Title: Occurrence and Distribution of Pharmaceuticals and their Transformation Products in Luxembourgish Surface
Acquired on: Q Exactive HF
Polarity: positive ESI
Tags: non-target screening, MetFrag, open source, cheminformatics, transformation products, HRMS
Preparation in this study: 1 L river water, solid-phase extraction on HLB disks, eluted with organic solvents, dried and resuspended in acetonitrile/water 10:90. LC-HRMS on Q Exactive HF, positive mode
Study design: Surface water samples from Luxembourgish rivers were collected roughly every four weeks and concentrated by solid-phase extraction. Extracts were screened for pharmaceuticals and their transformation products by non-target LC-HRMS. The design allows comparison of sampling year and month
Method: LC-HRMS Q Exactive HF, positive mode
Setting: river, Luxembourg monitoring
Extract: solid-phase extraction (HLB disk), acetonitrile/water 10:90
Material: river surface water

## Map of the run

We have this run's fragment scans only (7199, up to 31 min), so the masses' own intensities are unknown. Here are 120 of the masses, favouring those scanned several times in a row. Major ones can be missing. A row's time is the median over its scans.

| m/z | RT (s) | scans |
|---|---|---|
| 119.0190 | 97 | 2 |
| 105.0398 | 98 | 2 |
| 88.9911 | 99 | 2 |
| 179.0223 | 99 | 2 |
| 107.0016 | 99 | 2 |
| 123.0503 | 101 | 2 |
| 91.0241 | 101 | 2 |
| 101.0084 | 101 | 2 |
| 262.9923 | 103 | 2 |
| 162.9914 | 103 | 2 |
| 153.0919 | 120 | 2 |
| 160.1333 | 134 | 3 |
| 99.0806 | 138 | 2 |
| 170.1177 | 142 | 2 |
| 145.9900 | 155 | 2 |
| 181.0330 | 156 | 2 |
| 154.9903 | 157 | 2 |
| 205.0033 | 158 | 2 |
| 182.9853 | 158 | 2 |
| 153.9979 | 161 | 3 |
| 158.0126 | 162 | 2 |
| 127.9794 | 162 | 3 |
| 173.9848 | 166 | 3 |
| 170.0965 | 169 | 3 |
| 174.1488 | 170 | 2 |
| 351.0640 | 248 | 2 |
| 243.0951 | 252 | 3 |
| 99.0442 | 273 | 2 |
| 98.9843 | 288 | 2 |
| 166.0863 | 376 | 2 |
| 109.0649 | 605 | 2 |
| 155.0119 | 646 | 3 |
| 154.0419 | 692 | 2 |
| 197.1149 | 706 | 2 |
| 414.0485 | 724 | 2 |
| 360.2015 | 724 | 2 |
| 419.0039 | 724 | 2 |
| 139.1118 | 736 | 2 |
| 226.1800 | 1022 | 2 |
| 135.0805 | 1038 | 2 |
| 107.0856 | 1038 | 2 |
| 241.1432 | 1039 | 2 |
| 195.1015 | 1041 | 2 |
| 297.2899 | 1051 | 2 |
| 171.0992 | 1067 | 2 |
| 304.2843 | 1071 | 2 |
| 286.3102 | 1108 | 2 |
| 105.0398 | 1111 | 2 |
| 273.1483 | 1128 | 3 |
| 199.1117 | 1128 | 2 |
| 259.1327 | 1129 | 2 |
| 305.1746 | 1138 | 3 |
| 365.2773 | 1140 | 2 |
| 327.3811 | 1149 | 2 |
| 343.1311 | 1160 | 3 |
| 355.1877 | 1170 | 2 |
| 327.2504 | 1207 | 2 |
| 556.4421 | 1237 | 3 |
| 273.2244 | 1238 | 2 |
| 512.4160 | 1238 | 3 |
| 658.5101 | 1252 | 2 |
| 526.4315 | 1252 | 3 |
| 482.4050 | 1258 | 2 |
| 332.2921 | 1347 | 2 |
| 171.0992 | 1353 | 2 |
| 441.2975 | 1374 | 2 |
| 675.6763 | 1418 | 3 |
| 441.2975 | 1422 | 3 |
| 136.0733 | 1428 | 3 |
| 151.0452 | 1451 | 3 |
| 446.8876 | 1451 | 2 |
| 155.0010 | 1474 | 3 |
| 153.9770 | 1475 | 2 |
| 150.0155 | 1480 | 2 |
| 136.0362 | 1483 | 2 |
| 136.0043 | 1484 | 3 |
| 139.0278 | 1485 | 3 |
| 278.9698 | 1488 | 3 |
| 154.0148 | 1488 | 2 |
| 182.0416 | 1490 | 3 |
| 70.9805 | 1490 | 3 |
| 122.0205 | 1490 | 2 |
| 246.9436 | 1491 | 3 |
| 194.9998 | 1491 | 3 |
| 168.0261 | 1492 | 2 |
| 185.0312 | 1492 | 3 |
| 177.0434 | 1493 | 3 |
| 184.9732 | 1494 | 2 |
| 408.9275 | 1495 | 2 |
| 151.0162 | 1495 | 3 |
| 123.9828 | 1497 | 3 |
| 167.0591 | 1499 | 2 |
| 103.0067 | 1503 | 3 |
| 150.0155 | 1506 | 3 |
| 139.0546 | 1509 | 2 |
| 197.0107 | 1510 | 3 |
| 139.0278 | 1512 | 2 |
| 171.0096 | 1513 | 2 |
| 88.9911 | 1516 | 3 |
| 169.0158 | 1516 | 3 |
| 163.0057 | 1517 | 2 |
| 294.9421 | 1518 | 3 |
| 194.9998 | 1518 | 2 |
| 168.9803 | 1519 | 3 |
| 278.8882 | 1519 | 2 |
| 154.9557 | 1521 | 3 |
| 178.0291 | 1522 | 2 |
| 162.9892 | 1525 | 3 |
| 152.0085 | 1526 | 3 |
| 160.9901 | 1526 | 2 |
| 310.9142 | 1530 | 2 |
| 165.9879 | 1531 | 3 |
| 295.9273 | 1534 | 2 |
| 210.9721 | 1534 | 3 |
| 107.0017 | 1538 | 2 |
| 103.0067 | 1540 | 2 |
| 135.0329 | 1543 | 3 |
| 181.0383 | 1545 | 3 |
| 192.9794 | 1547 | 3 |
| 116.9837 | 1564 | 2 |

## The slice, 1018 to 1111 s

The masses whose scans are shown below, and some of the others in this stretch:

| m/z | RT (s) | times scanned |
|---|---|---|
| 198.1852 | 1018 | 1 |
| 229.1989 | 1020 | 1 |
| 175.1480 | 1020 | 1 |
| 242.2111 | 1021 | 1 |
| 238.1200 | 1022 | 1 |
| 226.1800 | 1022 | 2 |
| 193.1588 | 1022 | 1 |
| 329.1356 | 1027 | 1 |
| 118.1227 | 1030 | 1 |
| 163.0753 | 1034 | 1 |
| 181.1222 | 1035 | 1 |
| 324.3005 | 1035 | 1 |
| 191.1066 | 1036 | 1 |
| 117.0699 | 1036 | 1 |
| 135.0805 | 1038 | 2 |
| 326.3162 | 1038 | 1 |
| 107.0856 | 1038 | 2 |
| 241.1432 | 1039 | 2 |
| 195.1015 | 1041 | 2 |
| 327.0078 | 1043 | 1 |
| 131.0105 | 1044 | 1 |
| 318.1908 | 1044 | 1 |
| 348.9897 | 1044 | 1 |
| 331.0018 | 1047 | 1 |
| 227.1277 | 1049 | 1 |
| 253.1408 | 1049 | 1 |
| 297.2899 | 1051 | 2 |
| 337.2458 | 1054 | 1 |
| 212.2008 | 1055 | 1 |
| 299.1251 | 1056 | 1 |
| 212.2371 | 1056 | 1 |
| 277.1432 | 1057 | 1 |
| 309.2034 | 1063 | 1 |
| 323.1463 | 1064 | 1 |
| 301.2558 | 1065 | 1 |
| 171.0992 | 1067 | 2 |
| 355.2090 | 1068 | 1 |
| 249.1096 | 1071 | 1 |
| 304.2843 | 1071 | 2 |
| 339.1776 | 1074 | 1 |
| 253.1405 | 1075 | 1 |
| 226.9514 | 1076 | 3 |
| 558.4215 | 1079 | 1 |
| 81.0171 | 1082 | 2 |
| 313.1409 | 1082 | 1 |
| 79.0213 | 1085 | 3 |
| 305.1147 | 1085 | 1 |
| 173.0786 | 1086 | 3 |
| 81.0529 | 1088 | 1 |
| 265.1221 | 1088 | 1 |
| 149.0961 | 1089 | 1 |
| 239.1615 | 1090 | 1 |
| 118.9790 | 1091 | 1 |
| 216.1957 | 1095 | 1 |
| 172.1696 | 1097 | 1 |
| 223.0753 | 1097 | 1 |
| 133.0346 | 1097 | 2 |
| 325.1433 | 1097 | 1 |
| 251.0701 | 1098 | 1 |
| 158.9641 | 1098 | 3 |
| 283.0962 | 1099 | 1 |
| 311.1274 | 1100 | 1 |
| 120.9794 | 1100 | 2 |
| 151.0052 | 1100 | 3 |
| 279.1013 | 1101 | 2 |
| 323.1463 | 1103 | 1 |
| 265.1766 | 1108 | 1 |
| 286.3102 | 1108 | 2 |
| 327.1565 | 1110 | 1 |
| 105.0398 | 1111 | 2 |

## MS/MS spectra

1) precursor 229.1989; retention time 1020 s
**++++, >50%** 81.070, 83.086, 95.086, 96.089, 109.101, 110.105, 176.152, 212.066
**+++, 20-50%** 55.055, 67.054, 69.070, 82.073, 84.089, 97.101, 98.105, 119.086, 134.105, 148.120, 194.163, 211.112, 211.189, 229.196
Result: Neutral losses: H2O to 211.189, H2O + NH3 to 194.163. Ion formula C13H26NO2+; adduct and structure open. What was isolated is the M+1 isotope of that ion.

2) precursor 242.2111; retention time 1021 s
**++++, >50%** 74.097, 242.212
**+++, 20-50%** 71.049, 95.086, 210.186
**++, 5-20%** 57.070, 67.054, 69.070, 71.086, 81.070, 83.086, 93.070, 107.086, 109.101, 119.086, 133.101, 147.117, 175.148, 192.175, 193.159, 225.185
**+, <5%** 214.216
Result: Assigned ions: 210.186 C13H24NO+, 95.086 C7H11+, 74.097 C4H12N+, 71.049 C4H7O+. C14H28NO2+; most likely C14H27NO2 as [M+H]+. No structure assigned. Estimated probability 0.72.
Possible structures for C14H27NO2 [M+H]+ (probability):
  methyl (Z)-13-aminotridec-8-enoate, COC(=O)CCCCCCC=CCCCCN: 41%
  not listed: 59%

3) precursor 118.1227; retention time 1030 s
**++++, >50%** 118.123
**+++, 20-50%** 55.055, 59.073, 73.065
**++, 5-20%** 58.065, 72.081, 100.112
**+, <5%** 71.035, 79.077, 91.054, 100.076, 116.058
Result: Neutral losses: H2O to 100.112, C2H7N to 73.065, C2H6O to 72.081. C6H16NO+; most likely C6H15NO as [M+H]+. No structure assigned. Estimated probability 0.89.
Possible structures for C6H15NO [M+H]+ (probability):
  2-(Dimethylamino)-2-methylpropan-1-ol, CN(C)C(C)(C)CO: 10%
  4-(dimethylamino)butan-1-ol, CN(C)CCCCO: 8%
  not listed: 82%

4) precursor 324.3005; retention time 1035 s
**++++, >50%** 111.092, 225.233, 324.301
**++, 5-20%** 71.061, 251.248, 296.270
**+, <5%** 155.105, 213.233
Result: Neutral losses: C2H4 to 296.270. Fragment formulas: 296.270 C17H34N3O+, 251.248 C16H31N2+, 225.233 C14H29N2+, 111.092 C6H11N2+. Ion formula probably C19H38N3O+. Estimated probability 0.74.
Possible structures for C19H37N3O [M+H]+ (probability):
  CCCCCCCCCCN1CCN2C(=O)N(CC)CCC2C1: 17%
  not listed: 83%

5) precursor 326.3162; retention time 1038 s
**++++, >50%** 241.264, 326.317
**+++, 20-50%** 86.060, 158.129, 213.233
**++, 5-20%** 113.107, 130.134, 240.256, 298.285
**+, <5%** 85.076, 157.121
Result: Candidate ion formulas, none certain: C19H40N3O+, score 0.70. Top candidate: [M+H]+ of C19H39N3O. Assuming C19H40N3O+: assigned ions: 241.264 C15H33N2+, 213.233 C13H29N2+, 158.129 C7H16N3O+, 86.060 C4H8NO+.

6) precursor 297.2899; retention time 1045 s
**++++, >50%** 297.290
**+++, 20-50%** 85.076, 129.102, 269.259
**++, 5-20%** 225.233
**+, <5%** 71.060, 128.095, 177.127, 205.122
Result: Assigned product ions: 269.259 C16H33N2O+, 225.233 C14H29N2+, 129.102 C6H13N2O+, 85.076 C4H9N2+. Ion formula C18H37N2O+; adduct and structure open. Estimated probability 1.00.

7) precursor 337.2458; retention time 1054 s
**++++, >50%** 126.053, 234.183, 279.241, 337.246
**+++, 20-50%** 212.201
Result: Fragments: 279.241 C15H32N2NaO+, 234.183 C13H25NNaO+, 212.201 C13H26NO+, 126.053 C4H9NNaO2+. [M+Na]+ of C17H34N2O3, probably 2-[3-(decanoylamino)propyl-dimethylazaniumyl]acetate, CCCCCCCCCC(=O)NCCC[N+](C)(C)CC(=O)[O-]. Estimated probability 0.72.
Possible structures for C17H34N2O3 [M+Na]+ (probability):
  2-[3-(decanoylamino)propyl-dimethylazaniumyl]acetate, CCCCCCCCCC(=O)NCCC[N+](C)(C)CC(=O)[O-]: 72%
  not listed: 28%

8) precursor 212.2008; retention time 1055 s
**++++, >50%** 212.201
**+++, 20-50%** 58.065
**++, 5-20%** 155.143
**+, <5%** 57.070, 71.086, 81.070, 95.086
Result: Peaks explained: 155.143 C10H19O+, 71.086 C5H11+, 58.065 C3H8N+. Ion formula C13H26NO+; adduct and structure open. Estimated probability 1.00.

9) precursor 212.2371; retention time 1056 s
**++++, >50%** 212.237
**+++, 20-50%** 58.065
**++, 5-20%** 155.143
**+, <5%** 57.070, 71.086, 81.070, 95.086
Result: Peaks explained: 81.070 C6H9+, 71.086 C5H11+, 58.065 C3H8N+. Ion formula C14H30N+; adduct and structure open. Estimated probability 1.00.

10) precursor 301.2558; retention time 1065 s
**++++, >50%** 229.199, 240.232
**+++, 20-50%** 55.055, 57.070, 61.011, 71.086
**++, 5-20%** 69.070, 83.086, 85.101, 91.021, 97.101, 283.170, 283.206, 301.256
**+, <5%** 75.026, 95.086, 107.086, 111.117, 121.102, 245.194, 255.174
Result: Small ions: 85.101 C6H13+, 83.086 C6H11+, 71.086 C5H11+, 57.070 C4H9+, 55.055 C4H7+.

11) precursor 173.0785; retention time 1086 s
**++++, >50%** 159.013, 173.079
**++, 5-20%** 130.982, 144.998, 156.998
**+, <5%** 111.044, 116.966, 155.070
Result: Ion formula probably C6H14NaO4+. This ion alone may not settle the call. Some main peaks are unassigned, so the spectrum may be mixed.

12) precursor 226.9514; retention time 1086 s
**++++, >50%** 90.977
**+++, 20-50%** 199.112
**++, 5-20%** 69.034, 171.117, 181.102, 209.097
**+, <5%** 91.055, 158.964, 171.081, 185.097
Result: Likely salt cluster ion. Estimated probability 0.97.

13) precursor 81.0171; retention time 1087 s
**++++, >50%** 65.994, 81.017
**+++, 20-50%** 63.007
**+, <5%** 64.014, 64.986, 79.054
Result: Neutral losses: H2O to 63.007.

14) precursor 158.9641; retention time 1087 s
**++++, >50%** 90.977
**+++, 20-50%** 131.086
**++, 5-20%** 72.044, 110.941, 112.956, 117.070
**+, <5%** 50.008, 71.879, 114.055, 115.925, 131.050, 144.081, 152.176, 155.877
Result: Likely salt cluster ion. Estimated probability 0.80.

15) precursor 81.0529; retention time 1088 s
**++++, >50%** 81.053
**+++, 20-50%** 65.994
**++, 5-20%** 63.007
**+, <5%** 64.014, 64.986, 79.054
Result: Ion formula probably C5H6N+. What was isolated is the M+1 isotope of that ion.

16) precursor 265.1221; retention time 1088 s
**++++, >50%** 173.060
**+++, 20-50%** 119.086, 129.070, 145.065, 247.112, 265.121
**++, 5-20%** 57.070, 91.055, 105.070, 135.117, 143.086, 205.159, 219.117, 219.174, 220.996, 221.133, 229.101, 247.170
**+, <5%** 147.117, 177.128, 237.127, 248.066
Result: Assigned product ions: 173.060 C11H9O2+, 129.070 C10H9+, 119.086 C9H11+. Ion formula C18H17O2+; adduct and structure open. Estimated probability 1.00.

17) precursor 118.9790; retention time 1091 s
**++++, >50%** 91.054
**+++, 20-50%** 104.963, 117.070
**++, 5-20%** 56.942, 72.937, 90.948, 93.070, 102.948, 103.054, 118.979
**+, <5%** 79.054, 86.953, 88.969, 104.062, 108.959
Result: Neutral losses: C2H4 to 90.948.

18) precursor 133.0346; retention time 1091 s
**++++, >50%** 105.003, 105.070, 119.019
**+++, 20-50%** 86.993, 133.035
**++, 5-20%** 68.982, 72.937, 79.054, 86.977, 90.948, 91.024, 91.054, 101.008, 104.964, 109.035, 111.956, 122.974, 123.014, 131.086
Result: Probably not a sample metabolite as such: magnesium adduct ion, MgC3H9O4+. Estimated probability 0.83.

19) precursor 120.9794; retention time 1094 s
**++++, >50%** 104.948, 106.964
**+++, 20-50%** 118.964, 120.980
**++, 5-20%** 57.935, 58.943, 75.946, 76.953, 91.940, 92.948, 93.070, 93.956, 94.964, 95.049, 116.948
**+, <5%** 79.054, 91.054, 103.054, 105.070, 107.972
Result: Likely inorganic or metal-containing ion. Estimated probability 0.80.

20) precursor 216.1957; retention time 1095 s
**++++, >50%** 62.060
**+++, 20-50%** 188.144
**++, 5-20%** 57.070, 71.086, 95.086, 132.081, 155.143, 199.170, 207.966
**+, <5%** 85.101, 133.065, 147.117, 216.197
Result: Neutral losses: NH3 to 199.170. Assigned product ions: 199.170 C12H23O2+, 155.143 C10H19O+, 95.086 C7H11+, 71.086 C5H11+, 62.060 C2H8NO+, 57.070 C4H9+. Tentatively NAE 10:0, CCCCCCCCCC(=O)NCCO (C12H25NO2, [M+H]+). Estimated probability 0.63. Class: Organonitrogen compounds.
Possible structures for C12H25NO2 [M+H]+ (probability):
  NAE 10:0, CCCCCCCCCC(=O)NCCO: 63%
  1-(2-hydroxyethylamino)dec-1-en-2-ol, CCCCCCCCC(O)=CNCCO: 3%
  not listed: 34%

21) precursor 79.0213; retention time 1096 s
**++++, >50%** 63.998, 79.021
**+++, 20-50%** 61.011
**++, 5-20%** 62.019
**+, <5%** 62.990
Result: Neutral losses: H2O to 61.011. [M+H]+ of C2H6OS: Dimethyl sulfoxide, C[S+](C)[O-]. Estimated probability 0.90.
Possible structures for C2H6OS [M+H]+ (probability):
  Dimethyl sulfoxide, C[S+](C)[O-]: 90%
  not listed: 10%

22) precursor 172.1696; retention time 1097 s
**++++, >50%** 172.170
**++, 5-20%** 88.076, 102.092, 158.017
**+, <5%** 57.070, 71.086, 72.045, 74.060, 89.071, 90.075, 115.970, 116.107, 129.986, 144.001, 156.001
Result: Ion formula C10H22NO+; adduct and structure open. Estimated probability 1.00.

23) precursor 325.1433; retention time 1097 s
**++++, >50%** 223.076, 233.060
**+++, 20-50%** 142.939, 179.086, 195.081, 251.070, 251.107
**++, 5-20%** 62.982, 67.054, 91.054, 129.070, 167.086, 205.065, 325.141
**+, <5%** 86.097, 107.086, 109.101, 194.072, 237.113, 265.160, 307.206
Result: Neutral losses: C6H10O4 to 179.086. Assigned ions: 251.070 C16H11O3+, 223.076 C15H11O2+. C20H21O4+; most likely C20H20O4 as [M+H]+. No structure assigned. Estimated probability 0.81.

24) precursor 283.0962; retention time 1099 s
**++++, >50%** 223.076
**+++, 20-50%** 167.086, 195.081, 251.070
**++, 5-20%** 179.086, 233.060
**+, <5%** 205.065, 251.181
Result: Neutral losses: CH4O to 251.070, C2H4O2 to 223.076. Fragment formulas: 251.070 C16H11O3+, 233.060 C16H9O2+, 223.076 C15H11O2+, 195.081 C14H11O+, 179.086 C14H11+, 167.086 C13H11+. Ion formula probably C17H15O4+. Estimated probability 0.65.

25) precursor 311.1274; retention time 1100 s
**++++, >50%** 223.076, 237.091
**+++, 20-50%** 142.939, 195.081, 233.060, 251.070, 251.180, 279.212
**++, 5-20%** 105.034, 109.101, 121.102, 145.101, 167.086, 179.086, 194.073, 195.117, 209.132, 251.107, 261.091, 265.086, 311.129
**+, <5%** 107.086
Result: Neutral losses: C2H6O to 265.086. C19H19O4+; most likely C19H18O4 as [M+H]+. No structure assigned. Estimated probability 0.80.
Possible structures for C19H18O4 [M+H]+ (probability):
  CC(CCc1ccc2c(c1)C(=O)c1ccccc1CO2)C(=O)O: 24%
  propan-2-yl 2-(11-oxo-6H-benzo[c][1]benzoxepin-2-yl)acetate, CC(C)OC(=O)Cc1ccc2c(c1)C(=O)c1ccccc1CO2: 6%
  propyl 2-(11-oxo-6H-benzo[c][1]benzoxepin-2-yl)acetate, CCCOC(=O)Cc1ccc2c(c1)C(=O)c1ccccc1CO2: 6%
  not listed: 64%

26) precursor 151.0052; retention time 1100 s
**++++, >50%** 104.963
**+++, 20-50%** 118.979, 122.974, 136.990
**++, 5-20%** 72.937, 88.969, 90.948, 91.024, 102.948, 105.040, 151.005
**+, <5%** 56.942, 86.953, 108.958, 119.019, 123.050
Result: Probably not a sample metabolite as such: iron adduct ion, FeC3H11O3+. Estimated probability 0.97.

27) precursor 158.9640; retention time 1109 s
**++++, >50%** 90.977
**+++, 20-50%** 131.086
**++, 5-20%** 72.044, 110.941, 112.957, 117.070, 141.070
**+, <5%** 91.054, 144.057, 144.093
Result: Likely salt cluster ion. Estimated probability 0.80.

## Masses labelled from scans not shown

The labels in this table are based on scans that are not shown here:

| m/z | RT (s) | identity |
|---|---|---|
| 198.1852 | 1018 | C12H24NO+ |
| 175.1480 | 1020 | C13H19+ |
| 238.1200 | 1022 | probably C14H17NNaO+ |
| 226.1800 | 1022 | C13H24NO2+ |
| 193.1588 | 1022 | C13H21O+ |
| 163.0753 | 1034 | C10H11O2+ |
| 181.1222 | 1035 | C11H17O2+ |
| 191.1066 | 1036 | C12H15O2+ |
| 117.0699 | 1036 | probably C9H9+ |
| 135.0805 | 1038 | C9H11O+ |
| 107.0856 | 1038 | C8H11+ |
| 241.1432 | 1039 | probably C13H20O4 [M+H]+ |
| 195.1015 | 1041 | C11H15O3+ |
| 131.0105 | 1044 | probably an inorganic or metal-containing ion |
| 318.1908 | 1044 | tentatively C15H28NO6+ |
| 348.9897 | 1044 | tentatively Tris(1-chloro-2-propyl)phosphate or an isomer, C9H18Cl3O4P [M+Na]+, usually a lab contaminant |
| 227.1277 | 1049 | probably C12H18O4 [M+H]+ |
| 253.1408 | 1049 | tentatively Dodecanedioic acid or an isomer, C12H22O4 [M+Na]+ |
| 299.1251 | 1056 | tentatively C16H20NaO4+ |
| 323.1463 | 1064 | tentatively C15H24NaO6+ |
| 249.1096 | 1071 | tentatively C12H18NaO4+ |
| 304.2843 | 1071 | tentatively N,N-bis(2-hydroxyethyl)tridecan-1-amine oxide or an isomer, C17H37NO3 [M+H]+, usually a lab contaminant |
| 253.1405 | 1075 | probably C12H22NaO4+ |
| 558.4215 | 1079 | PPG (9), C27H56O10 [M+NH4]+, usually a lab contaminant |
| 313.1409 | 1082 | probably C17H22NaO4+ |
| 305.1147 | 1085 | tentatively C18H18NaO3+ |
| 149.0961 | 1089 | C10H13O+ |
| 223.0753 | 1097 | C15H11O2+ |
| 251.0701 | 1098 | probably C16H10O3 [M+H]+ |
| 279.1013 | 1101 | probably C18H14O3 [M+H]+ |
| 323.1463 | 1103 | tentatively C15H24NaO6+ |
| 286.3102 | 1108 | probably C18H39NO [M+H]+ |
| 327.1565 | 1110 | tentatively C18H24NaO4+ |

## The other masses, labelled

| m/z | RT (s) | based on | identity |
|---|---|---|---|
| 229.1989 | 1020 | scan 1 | perhaps an isotope peak of C13H26NO2+ |
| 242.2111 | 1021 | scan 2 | probably C14H27NO2 [M+H]+ |
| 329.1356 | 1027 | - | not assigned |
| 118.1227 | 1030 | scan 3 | probably C6H15NO [M+H]+ |
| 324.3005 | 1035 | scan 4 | tentatively C19H38N3O+ |
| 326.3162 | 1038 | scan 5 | not assigned |
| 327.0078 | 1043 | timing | probably [M+H]+ of the molecule that gives 348.9897 (tentatively Tris(1-chloro-2-propyl)phosphate or an isomer), usually a lab contaminant |
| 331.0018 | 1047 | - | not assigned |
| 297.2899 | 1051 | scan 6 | C18H37N2O+ |
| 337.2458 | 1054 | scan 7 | likely 2-[3-(decanoylamino)propyl-dimethylazaniumyl]acetate, C17H34N2O3 [M+Na]+, usually a lab contaminant |
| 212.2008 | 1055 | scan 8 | C13H26NO+ |
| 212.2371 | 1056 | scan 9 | C14H30N+ |
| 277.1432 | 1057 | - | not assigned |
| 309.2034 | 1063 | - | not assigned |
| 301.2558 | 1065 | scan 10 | not assigned |
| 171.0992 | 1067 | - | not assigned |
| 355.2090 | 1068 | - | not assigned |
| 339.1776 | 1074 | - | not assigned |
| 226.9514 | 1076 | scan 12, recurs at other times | probably a salt cluster ion (perhaps background, or a peak's tail) |
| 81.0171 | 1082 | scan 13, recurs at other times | not assigned (perhaps background, or a peak's tail) |
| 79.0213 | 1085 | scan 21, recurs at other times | Dimethyl sulfoxide, C2H6OS [M+H]+, usually a lab contaminant (perhaps background, or a peak's tail) |
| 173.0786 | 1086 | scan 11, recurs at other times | tentatively C6H14NaO4+ (the spectrum may be mixed) (perhaps background, or a peak's tail) |
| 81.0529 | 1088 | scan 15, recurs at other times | perhaps an isotope peak of C5H6N+ (perhaps background, or a peak's tail) |
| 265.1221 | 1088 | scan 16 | C18H17O2+ |
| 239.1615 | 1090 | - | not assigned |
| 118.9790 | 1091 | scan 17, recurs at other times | not assigned (perhaps background, or a peak's tail) |
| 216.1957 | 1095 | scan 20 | tentatively NAE 10:0, C12H25NO2 [M+H]+ |
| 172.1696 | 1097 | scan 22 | C10H22NO+ |
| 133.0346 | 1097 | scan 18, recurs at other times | probably a magnesium adduct ion (perhaps background, or a peak's tail) |
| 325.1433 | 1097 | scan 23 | probably C20H20O4 [M+H]+ |
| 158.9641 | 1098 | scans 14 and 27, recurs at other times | probably a salt cluster ion (perhaps background, or a peak's tail) |
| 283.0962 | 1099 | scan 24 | tentatively C17H15O4+ |
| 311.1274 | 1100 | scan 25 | probably C19H18O4 [M+H]+ |
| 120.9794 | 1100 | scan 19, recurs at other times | probably an inorganic or metal-containing ion (perhaps background, or a peak's tail) |
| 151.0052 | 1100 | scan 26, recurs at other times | probably an iron adduct ion (perhaps background, or a peak's tail) |
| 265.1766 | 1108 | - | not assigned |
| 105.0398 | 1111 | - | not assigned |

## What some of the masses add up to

- At 1044 s, 2 masses probably come from one molecule, tentatively Tris(1-chloro-2-propyl)phosphate or an isomer (C9H18Cl3O4P), usually a lab contaminant: 348.9897 [M+Na]+ and 327.0078 [M+H]+.